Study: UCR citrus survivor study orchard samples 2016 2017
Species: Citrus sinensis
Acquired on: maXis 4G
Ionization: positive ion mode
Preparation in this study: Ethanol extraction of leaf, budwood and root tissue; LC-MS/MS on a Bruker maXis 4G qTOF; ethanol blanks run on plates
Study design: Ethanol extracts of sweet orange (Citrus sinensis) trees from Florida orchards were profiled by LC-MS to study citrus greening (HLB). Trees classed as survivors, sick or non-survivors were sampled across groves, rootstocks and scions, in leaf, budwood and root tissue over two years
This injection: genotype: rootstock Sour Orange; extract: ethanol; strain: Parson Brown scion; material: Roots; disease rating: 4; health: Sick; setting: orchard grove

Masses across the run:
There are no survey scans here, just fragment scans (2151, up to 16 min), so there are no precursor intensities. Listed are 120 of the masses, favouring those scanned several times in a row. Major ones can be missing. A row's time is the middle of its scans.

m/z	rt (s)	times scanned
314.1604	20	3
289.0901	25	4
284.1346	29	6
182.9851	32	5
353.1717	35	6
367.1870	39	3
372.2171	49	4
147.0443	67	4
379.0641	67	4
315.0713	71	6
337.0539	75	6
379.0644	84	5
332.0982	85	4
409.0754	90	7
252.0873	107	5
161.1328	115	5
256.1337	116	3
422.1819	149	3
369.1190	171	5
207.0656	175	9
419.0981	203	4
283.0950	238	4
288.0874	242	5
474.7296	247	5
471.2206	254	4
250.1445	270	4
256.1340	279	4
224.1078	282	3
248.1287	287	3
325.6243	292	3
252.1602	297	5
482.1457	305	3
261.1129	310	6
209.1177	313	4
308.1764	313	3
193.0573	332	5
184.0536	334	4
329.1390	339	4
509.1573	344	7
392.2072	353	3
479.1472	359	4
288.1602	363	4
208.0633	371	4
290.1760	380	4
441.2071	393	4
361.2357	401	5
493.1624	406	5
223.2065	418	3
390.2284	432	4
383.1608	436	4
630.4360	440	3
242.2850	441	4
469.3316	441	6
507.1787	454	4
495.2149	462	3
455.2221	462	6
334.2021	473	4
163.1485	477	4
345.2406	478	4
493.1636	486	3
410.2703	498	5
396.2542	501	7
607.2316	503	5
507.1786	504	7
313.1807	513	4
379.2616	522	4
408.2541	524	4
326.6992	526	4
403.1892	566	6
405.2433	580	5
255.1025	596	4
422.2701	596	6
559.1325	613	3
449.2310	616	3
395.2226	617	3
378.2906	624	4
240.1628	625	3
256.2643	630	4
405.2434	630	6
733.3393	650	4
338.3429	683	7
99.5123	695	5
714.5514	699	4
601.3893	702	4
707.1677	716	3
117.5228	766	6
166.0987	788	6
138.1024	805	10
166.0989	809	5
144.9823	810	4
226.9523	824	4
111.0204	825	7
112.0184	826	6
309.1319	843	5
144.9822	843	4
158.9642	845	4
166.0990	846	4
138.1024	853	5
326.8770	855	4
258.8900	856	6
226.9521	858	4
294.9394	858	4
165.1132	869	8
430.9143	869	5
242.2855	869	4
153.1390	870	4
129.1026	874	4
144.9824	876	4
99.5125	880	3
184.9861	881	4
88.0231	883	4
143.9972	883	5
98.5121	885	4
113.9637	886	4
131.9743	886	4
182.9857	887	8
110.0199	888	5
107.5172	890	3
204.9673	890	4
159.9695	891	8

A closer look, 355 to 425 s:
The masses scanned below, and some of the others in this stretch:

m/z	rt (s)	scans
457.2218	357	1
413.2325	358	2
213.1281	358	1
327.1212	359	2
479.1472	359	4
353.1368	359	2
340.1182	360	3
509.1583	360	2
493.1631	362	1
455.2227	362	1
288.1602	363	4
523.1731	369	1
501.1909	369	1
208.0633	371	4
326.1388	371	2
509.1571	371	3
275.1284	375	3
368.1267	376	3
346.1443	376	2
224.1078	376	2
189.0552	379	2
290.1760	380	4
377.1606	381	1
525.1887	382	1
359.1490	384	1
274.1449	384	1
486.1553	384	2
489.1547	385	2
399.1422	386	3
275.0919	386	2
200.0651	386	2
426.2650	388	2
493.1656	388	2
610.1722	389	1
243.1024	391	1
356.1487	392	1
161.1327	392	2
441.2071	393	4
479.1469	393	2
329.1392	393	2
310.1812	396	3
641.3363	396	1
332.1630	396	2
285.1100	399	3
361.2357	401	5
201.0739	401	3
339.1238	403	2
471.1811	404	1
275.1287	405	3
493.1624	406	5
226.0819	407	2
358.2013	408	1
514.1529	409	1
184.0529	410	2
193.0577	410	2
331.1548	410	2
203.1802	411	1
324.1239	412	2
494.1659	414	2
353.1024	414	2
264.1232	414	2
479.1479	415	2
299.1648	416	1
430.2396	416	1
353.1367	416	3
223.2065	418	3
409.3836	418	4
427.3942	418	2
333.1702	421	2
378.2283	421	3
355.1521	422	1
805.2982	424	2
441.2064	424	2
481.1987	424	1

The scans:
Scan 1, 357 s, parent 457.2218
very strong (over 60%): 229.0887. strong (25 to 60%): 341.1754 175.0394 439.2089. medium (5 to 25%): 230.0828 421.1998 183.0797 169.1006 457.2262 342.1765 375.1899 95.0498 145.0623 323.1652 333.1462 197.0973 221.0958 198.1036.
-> Tentative composition C26H33O7+. A better scan would help confirm this.
Peak assignments:
  m/z 95.0498 C6H7O+
  m/z 169.1006 C13H13+
  m/z 175.0394 C10H7O3+
  m/z 183.0797 C13H11O+
  m/z 197.0973 C14H13O+
  m/z 221.0958 C16H13O+
  m/z 323.1652 C21H23O3+
  m/z 341.1754 C21H25O4+
  m/z 421.1998 C26H29O5+ (2 H2O lost)
  m/z 439.2089 C26H31O6+ (H2O lost)
  m/z 457.2262 C26H33O7+ precursor

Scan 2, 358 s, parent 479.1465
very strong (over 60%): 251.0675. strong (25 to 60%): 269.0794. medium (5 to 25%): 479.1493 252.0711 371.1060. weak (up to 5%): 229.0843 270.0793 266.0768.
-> Ion formula C28H24NaO6+; adduct and structure open.
Peak assignments:
  m/z 251.0675 C14H12NaO3+
  m/z 479.1493 C28H24NaO6+ precursor

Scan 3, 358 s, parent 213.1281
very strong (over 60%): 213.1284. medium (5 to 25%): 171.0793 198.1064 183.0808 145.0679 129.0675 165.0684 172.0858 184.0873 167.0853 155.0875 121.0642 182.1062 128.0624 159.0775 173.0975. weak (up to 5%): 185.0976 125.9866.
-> Ion formula C15H17O+; adduct and structure open.
Peak assignments:
  m/z 121.0642 C8H9O+ (C7H8 lost)
  m/z 165.0684 C13H9+
  m/z 167.0853 C13H11+ (C2H6O lost)
  m/z 171.0793 C12H11O+ (C3H6 lost)
  m/z 173.0975 C12H13O+ (C3H4 lost)
  m/z 183.0808 C13H11O+ (C2H6 lost)
  m/z 185.0976 C13H13O+ (C2H4 lost)
  m/z 213.1284 C15H17O+ precursor

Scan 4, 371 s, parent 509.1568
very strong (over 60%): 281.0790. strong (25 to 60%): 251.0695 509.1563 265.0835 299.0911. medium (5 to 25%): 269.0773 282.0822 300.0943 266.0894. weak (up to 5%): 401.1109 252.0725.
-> Ion C29H26NaO7+, likely [M+Na]+ of C29H26O7; structure open.
Peak assignments:
  m/z 265.0835 C15H14NaO3+
  m/z 269.0773 C14H14NaO4+
  m/z 509.1563 C29H26NaO7+ precursor

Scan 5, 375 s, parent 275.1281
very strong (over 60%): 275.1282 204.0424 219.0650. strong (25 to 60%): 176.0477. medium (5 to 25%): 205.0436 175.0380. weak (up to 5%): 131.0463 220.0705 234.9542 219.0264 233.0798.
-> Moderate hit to O-Methylcedrelopsin, COc1cc2ccc(=O)oc2c(CC=C(C)C)c1OC; C16H18O4 as [M+H]+. The formula is firmer than the structure.
Peak assignments:
  m/z 219.0650 C12H11O4+ (C4H8 lost)
  m/z 233.0798 C13H13O4+ (C3H6 lost)
  m/z 275.1282 C16H19O4+ precursor

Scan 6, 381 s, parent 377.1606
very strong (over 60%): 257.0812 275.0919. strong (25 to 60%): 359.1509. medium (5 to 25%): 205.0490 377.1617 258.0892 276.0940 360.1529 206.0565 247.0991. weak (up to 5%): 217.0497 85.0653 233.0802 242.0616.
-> Ion C20H25O7+, likely [M+H]+ of C20H24O7; structure open.
Peak assignments:
  m/z 205.0490 C11H9O4+
  m/z 217.0497 C12H9O4+
  m/z 257.0812 C15H13O4+
  m/z 275.0919 C15H15O5+
  m/z 359.1509 C20H23O6+ (H2O lost)
  m/z 377.1617 C20H25O7+ precursor

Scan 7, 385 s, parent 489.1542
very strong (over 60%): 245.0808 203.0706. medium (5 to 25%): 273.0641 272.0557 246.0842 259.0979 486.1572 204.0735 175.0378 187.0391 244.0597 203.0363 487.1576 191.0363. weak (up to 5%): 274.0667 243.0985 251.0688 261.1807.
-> Ion formula C28H25O8+; adduct and structure open. Class: Coumarins and derivatives.
Peak assignments:
  m/z 175.0378 C10H7O3+
  m/z 187.0391 C11H7O3+
  m/z 203.0706 C12H11O3+
  m/z 245.0808 C14H13O4+
  m/z 251.0688 C16H11O3+
  m/z 259.0979 C15H15O4+

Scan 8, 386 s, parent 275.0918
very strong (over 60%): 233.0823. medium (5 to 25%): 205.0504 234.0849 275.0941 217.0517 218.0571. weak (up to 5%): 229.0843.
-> Ion formula C15H15O5+; adduct and structure open.
Peak assignments:
  m/z 205.0504 C11H9O4+ (C4H6O lost)
  m/z 233.0823 C13H13O4+ (C2H2O lost)
  m/z 275.0941 C15H15O5+ precursor

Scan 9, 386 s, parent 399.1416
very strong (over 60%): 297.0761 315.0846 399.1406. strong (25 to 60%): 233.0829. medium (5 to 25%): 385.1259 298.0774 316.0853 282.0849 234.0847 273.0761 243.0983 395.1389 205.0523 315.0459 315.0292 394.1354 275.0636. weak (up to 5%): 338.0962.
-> Comes out with scan 6, and the two masses fit one molecule, C20H24O7, as [M+H]+ there and [M+Na]+ here. So this ion is probably C20H24NaO7+.
Peak assignments:
  m/z 233.0829 C13H13O4+
  m/z 243.0983 C13H16NaO3+
  m/z 273.0761 C15H13O5+
  m/z 315.0459 C14H12NaO7+ (C6H12 lost)
  m/z 385.1259 C19H22NaO7+ (CH2 lost)
  m/z 399.1406 C20H24NaO7+ precursor

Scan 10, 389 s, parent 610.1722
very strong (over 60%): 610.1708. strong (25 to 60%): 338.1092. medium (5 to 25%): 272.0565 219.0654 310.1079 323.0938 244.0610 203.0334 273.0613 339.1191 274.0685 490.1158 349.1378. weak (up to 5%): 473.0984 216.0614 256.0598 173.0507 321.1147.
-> Candidate ion formulas, none certain: C20H37NO18P+, score 0.61. Top candidate: [M+H]+ of C20H36NO18P. If C20H37NO18P+: assigned ions: 339.1191 C13H24O8P+, 338.1092 C12H20NO10+, 323.0938 C19H15O5+, 321.1147 C20H17O4+, 274.0685 C7H17NO8P+, 272.0565 C14H10NO5+, 244.0610 C13H10NO4+, 219.0654 C12H11O4+, 216.0614 C5H15NO6P+.

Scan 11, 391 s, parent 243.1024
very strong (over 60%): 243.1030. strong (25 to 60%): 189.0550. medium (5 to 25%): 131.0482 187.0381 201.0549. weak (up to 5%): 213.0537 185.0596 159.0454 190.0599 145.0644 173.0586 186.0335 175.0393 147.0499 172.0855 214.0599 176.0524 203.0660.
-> Ion formula C15H15O3+; adduct and structure open. Class: Coumarins and derivatives.
Peak assignments:
  m/z 131.0482 C9H7O+
  m/z 145.0644 C10H9O+ (C5H6O2 lost)
  m/z 159.0454 C10H7O2+ (C5H8O lost)
  m/z 173.0586 C11H9O2+ (C4H6O lost)
  m/z 175.0393 C10H7O3+ (C5H8 lost)
  m/z 185.0596 C12H9O2+ (C3H6O lost)
  m/z 187.0381 C11H7O3+ (C4H8 lost)
  m/z 189.0550 C11H9O3+ (C4H6 lost)
  m/z 201.0549 C12H9O3+ (C3H6 lost)
  m/z 213.0537 C13H9O3+ (C2H6 lost)
  m/z 243.1030 C15H15O3+ precursor

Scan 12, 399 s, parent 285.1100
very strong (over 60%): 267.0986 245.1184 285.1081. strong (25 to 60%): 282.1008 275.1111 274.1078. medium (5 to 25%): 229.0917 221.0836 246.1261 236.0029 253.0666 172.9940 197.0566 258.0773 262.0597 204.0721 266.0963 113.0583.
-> Tentative composition C15H18NaO4+.

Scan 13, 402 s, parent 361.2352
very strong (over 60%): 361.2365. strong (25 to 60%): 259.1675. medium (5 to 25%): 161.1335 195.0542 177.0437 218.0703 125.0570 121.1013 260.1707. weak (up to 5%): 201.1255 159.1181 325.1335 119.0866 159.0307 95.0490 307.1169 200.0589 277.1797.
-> Ion C20H34NaO4+, likely [M+Na]+ of C20H34O4; structure open.
Peak assignments:
  m/z 95.0490 C6H7O+
  m/z 119.0866 C9H11+
  m/z 121.1013 C9H13+
  m/z 125.0570 C5H10NaO2+
  m/z 159.1181 C12H15+
  m/z 161.1335 C12H17+
  m/z 201.1255 C12H18NaO+
  m/z 361.2365 C20H34NaO4+ precursor

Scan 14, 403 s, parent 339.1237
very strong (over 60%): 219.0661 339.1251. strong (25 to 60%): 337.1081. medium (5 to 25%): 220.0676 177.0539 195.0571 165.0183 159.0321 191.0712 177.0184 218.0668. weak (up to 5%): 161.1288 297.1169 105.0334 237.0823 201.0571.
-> Ion C20H19O5+, likely [M+H]+ of C20H18O5; structure open.
Peak assignments:
  m/z 165.0183 C8H5O4+
  m/z 177.0184 C9H5O4+
  m/z 177.0539 C10H9O3+
  m/z 191.0712 C11H11O3+
  m/z 219.0661 C12H11O4+
  m/z 339.1251 C20H19O5+ precursor

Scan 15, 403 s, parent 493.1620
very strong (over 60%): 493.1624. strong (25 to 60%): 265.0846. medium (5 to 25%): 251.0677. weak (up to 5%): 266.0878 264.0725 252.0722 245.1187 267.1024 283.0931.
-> Ion C29H26NaO6+, likely [M+Na]+ of C29H26O6; structure open. Class: Coumarins and derivatives.
Peak assignments:
  m/z 245.1187 C15H17O3+
  m/z 251.0677 C14H12NaO3+
  m/z 267.1024 C17H15O3+
  m/z 493.1624 C29H26NaO6+ precursor

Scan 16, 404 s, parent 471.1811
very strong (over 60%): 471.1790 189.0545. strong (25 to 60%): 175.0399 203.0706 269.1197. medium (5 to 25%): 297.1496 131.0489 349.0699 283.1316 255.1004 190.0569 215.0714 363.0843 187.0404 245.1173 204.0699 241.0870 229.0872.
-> Appears at about the same time as scan 15, and together they fit one molecule, C29H26O6, as [M+Na]+ there and [M+H]+ here. The ion is then C29H27O6+.
Peak assignments:
  m/z 131.0489 C9H7O+
  m/z 175.0399 C10H7O3+
  m/z 187.0404 C11H7O3+
  m/z 189.0545 C11H9O3+
  m/z 203.0706 C12H11O3+
  m/z 215.0714 C13H11O3+
  m/z 229.0872 C14H13O3+
  m/z 241.0870 C15H13O3+
  m/z 245.1173 C15H17O3+
  m/z 255.1004 C16H15O3+
  m/z 269.1197 C17H17O3+
  m/z 283.1316 C18H19O3+
  m/z 297.1496 C19H21O3+
  m/z 349.0699 C20H13O6+
  m/z 363.0843 C21H15O6+
  m/z 471.1790 C29H27O6+ precursor

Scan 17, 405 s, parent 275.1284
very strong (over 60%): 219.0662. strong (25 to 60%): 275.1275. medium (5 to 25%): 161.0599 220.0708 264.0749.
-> Ion C16H19O4+, likely [M+H]+ of C16H18O4; structure open. A better scan would help confirm this.
Peak assignments:
  m/z 161.0599 C10H9O2+
  m/z 219.0662 C12H11O4+ (C4H8 lost)
  m/z 275.1275 C16H19O4+ precursor

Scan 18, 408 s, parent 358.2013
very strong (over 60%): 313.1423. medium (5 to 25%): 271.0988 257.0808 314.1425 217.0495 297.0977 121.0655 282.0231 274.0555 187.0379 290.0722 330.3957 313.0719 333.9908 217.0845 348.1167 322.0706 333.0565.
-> Tentative composition C21H28NO4+.
Peak assignments:
  m/z 121.0655 C8H9O+
  m/z 187.0379 C11H7O3+
  m/z 217.0495 C12H9O4+
  m/z 217.0845 C13H13O3+
  m/z 257.0808 C15H13O4+
  m/z 271.0988 C16H15O4+ (C5H13N lost)
  m/z 313.1423 C19H21O4+ (C2H7N lost)

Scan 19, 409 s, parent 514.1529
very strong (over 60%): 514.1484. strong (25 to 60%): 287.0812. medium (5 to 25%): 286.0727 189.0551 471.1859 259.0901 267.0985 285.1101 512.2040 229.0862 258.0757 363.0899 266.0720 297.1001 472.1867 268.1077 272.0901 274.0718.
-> Tentative composition C29H24NO8+. A better scan would help confirm this.
Ranked candidates for C29H23NO8 [M+H]+:
  Dioxinoacrimarine A, COc1cc(O)c2c(=O)c3ccc4c(c3n(C)c2c1)OCC(C)(C=Cc1c(O)ccc2ccc(=O)oc12)O4: 27%
  none of these: 73%
Peak assignments:
  m/z 189.0551 C11H9O3+
  m/z 229.0862 C14H13O3+
  m/z 258.0757 C14H12NO4+
  m/z 272.0901 C15H14NO4+
  m/z 274.0718 C14H12NO5+
  m/z 285.1101 C17H17O4+
  m/z 286.0727 C15H12NO5+
  m/z 514.1484 C29H24NO8+ precursor

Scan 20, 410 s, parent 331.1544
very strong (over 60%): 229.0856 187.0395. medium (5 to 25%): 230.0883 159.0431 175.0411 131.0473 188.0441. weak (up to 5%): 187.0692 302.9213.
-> Tentative composition C19H23O5+. This ion alone may not settle the call.
Peak assignments:
  m/z 159.0431 C10H7O2+
  m/z 187.0395 C11H7O3+
  m/z 229.0856 C14H13O3+

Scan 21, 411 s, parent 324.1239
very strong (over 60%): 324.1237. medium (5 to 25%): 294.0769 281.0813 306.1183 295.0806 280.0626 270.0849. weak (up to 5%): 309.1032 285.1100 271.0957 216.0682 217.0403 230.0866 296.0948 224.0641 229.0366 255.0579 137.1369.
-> Tentative composition C19H18NO4+.

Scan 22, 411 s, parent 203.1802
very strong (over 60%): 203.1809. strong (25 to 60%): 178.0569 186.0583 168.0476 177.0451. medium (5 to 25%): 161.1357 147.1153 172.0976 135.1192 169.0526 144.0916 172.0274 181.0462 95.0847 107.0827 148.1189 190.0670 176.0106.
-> Tentative composition C15H23+. A better scan would help confirm this. Some main peaks are unassigned, so the spectrum may be mixed.

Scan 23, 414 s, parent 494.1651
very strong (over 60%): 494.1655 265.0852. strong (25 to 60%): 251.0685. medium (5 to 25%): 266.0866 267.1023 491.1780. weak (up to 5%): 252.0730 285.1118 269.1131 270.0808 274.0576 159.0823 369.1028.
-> Ion C29H26NaO6+, likely [M+Na]+ of C29H26O6; structure open. What was isolated is the M+1 isotope of that ion.

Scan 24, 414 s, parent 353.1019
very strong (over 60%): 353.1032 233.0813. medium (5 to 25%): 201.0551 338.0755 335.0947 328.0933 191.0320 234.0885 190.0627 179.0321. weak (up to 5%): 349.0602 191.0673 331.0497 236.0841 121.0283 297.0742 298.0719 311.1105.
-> Tentative composition C20H17O6+.
Peak assignments:
  m/z 121.0283 C7H5O2+
  m/z 201.0551 C12H9O3+
  m/z 233.0813 C13H13O4+
  m/z 297.0742 C17H13O5+ (C3H4O lost)
  m/z 353.1032 C20H17O6+ precursor

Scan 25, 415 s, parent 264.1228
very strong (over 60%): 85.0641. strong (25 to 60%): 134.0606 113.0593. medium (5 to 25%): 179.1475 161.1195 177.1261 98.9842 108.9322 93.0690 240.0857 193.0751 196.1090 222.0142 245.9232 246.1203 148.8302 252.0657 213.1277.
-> Ion C14H18NO4+, likely [M+H]+ of C14H17NO4; structure open. Class: Benzene and substituted derivatives.
Peak assignments:
  m/z 85.0641 C5H9O+
  m/z 93.0690 C7H9+
  m/z 113.0593 C6H9O2+
  m/z 134.0606 C8H8NO+
  m/z 177.1261 C12H17O+ (C2HNO3 lost)

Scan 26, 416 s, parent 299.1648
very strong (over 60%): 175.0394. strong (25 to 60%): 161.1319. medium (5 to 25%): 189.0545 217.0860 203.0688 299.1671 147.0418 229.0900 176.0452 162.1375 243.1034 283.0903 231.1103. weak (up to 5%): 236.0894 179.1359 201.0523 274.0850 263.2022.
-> Ion C19H23O3+, likely [M+H]+ of C19H22O3; structure open.
Ranked candidates for C19H22O3 [M+H]+:
  ostruthin, CC(C)=CCCC(C)=CCc1cc2ccc(=O)oc2cc1O: 27%
  8-geranylumbelliferone, CC(C)=CCCC(C)=CCc1c(O)ccc2ccc(=O)oc12: 20%
  none of these: 53%
Peak assignments:
  m/z 161.1319 C12H17+
  m/z 175.0394 C10H7O3+
  m/z 189.0545 C11H9O3+
  m/z 203.0688 C12H11O3+ (C7H12 lost)
  m/z 217.0860 C13H13O3+ (C6H10 lost)
  m/z 243.1034 C15H15O3+ (C4H8 lost)
  m/z 299.1671 C19H23O3+ precursor

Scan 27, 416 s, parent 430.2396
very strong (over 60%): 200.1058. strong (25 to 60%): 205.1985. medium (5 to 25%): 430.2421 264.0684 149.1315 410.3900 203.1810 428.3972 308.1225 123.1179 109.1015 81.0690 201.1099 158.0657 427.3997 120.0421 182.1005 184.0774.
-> By mass alone: 123.1179 C9H15+, 109.1015 C8H13+.

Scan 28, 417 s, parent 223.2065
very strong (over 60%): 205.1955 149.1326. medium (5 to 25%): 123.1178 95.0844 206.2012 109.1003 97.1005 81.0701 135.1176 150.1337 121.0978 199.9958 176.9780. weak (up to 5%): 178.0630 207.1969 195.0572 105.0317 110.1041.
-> Ion formula C15H27O+; adduct and structure open.
Peak assignments:
  m/z 81.0701 C6H9+
  m/z 95.0844 C7H11+
  m/z 97.1005 C7H13+
  m/z 109.1003 C8H13+
  m/z 123.1178 C9H15+
  m/z 135.1176 C10H15+ (C5H12O lost)
  m/z 149.1326 C11H17+ (C4H10O lost)
  m/z 205.1955 C15H25+ (H2O lost)

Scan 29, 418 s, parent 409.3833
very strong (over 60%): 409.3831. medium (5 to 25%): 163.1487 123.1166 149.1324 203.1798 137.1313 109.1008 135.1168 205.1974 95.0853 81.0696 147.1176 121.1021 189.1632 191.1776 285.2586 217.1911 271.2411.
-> Ion formula C30H49+; adduct and structure open.
Peak assignments:
  m/z 81.0696 C6H9+
  m/z 95.0853 C7H11+
  m/z 109.1008 C8H13+
  m/z 121.1021 C9H13+
  m/z 123.1166 C9H15+
  m/z 135.1168 C10H15+
  m/z 137.1313 C10H17+
  m/z 147.1176 C11H15+
  m/z 149.1324 C11H17+
  m/z 163.1487 C12H19+
  m/z 189.1632 C14H21+
  m/z 203.1798 C15H23+
  m/z 271.2411 C20H31+
  m/z 285.2586 C21H33+
  m/z 409.3831 C30H49+ precursor

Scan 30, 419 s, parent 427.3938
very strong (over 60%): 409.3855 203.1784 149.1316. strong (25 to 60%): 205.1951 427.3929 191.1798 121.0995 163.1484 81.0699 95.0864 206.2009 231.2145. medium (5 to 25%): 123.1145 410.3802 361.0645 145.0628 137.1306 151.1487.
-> Ion formula C30H51O+; adduct and structure open.

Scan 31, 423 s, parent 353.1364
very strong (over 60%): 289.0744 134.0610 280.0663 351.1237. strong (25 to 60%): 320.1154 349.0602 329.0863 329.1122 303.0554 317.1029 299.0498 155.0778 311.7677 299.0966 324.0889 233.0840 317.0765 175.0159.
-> Tentative composition C21H21O5+. A better scan would help confirm this. Some main peaks are unassigned, so the spectrum may be mixed.

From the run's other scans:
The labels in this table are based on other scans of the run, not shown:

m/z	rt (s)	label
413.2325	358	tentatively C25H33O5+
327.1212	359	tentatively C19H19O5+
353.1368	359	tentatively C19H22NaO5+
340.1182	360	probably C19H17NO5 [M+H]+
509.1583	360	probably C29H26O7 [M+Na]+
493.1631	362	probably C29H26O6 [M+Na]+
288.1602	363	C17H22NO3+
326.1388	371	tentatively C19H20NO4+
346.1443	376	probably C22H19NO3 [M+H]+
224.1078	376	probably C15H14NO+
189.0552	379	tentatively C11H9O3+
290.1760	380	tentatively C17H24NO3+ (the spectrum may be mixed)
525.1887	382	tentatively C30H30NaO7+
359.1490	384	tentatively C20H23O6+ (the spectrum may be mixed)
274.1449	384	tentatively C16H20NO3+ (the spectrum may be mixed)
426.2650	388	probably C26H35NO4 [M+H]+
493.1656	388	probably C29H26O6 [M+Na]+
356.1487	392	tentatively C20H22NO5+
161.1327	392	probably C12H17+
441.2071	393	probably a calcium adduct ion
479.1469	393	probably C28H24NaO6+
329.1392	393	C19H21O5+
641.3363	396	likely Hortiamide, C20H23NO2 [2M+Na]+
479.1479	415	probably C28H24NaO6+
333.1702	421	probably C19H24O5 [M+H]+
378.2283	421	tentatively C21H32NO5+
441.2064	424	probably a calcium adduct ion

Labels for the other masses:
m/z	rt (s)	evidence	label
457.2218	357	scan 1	tentatively C26H33O7+
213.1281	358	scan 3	C15H17O+
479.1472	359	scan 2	C28H24NaO6+
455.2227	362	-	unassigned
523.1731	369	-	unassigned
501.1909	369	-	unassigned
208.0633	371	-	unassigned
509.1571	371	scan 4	probably C29H26O7 [M+Na]+
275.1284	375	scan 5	tentatively O-Methylcedrelopsin or an isomer, C16H18O4 [M+H]+
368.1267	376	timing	probably [M+Na]+ of the molecule that gives 346.1443 (C22H19NO3)
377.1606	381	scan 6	probably C20H24O7 [M+H]+
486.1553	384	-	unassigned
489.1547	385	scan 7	C28H25O8+
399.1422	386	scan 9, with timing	probably [M+Na]+ of the molecule that gives 377.1606 (C20H24O7)
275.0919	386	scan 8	C15H15O5+
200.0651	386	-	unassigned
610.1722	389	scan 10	unassigned
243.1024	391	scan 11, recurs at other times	C15H15O3+ (perhaps background, or a peak's tail)
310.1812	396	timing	probably [M+H]+ of the molecule that gives 641.3363 (likely Hortiamide)
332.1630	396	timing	probably [M+Na]+ of the molecule that gives 641.3363 (likely Hortiamide)
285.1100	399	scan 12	tentatively C15H18NaO4+
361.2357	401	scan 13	probably C20H34O4 [M+Na]+
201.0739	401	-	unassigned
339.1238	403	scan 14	probably C20H18O5 [M+H]+
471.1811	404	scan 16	probably C29H26O6 [M+H]+
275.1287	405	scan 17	probably C16H18O4 [M+H]+
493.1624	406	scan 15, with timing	probably [M+Na]+ of the molecule that gives 471.1811 (C29H26O6)
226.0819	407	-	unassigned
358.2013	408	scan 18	tentatively C21H28NO4+
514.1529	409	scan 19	tentatively C29H24NO8+
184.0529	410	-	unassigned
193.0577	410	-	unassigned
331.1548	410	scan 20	tentatively C19H23O5+
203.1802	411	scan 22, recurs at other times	tentatively C15H23+ (the spectrum may be mixed) (perhaps background, or a peak's tail)
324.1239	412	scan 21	tentatively C19H18NO4+
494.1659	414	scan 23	perhaps an isotope peak of C29H26NaO6+
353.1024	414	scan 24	tentatively C20H17O6+
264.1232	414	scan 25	probably C14H17NO4 [M+H]+
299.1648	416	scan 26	probably C19H22O3 [M+H]+
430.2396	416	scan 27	unassigned
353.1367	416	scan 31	tentatively C21H21O5+ (the spectrum may be mixed)
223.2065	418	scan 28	C15H27O+
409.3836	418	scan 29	C30H49+
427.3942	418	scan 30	probably C30H51O+
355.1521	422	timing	probably [M+Na]+ of the molecule that gives 333.1702 (C19H24O5)
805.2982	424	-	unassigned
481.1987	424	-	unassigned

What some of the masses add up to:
- At 376 s, 2 masses probably come from one molecule, C22H19NO3: 346.1443 [M+H]+ and 368.1267 [M+Na]+.
- At 381 s, 2 masses probably come from one molecule, C20H24O7: 377.1606 [M+H]+ and 399.1422 [M+Na]+.
- At 396 s, 3 masses probably come from one molecule, likely Hortiamide (C20H23NO2): 641.3363 [2M+Na]+, 310.1812 [M+H]+ and 332.1630 [M+Na]+.
- At 404 s, 2 masses probably come from one molecule, C29H26O6: 471.1811 [M+H]+ and 493.1624 [M+Na]+.
- At 421 s, 2 masses probably come from one molecule, C19H24O5: 333.1702 [M+H]+ and 355.1521 [M+Na]+.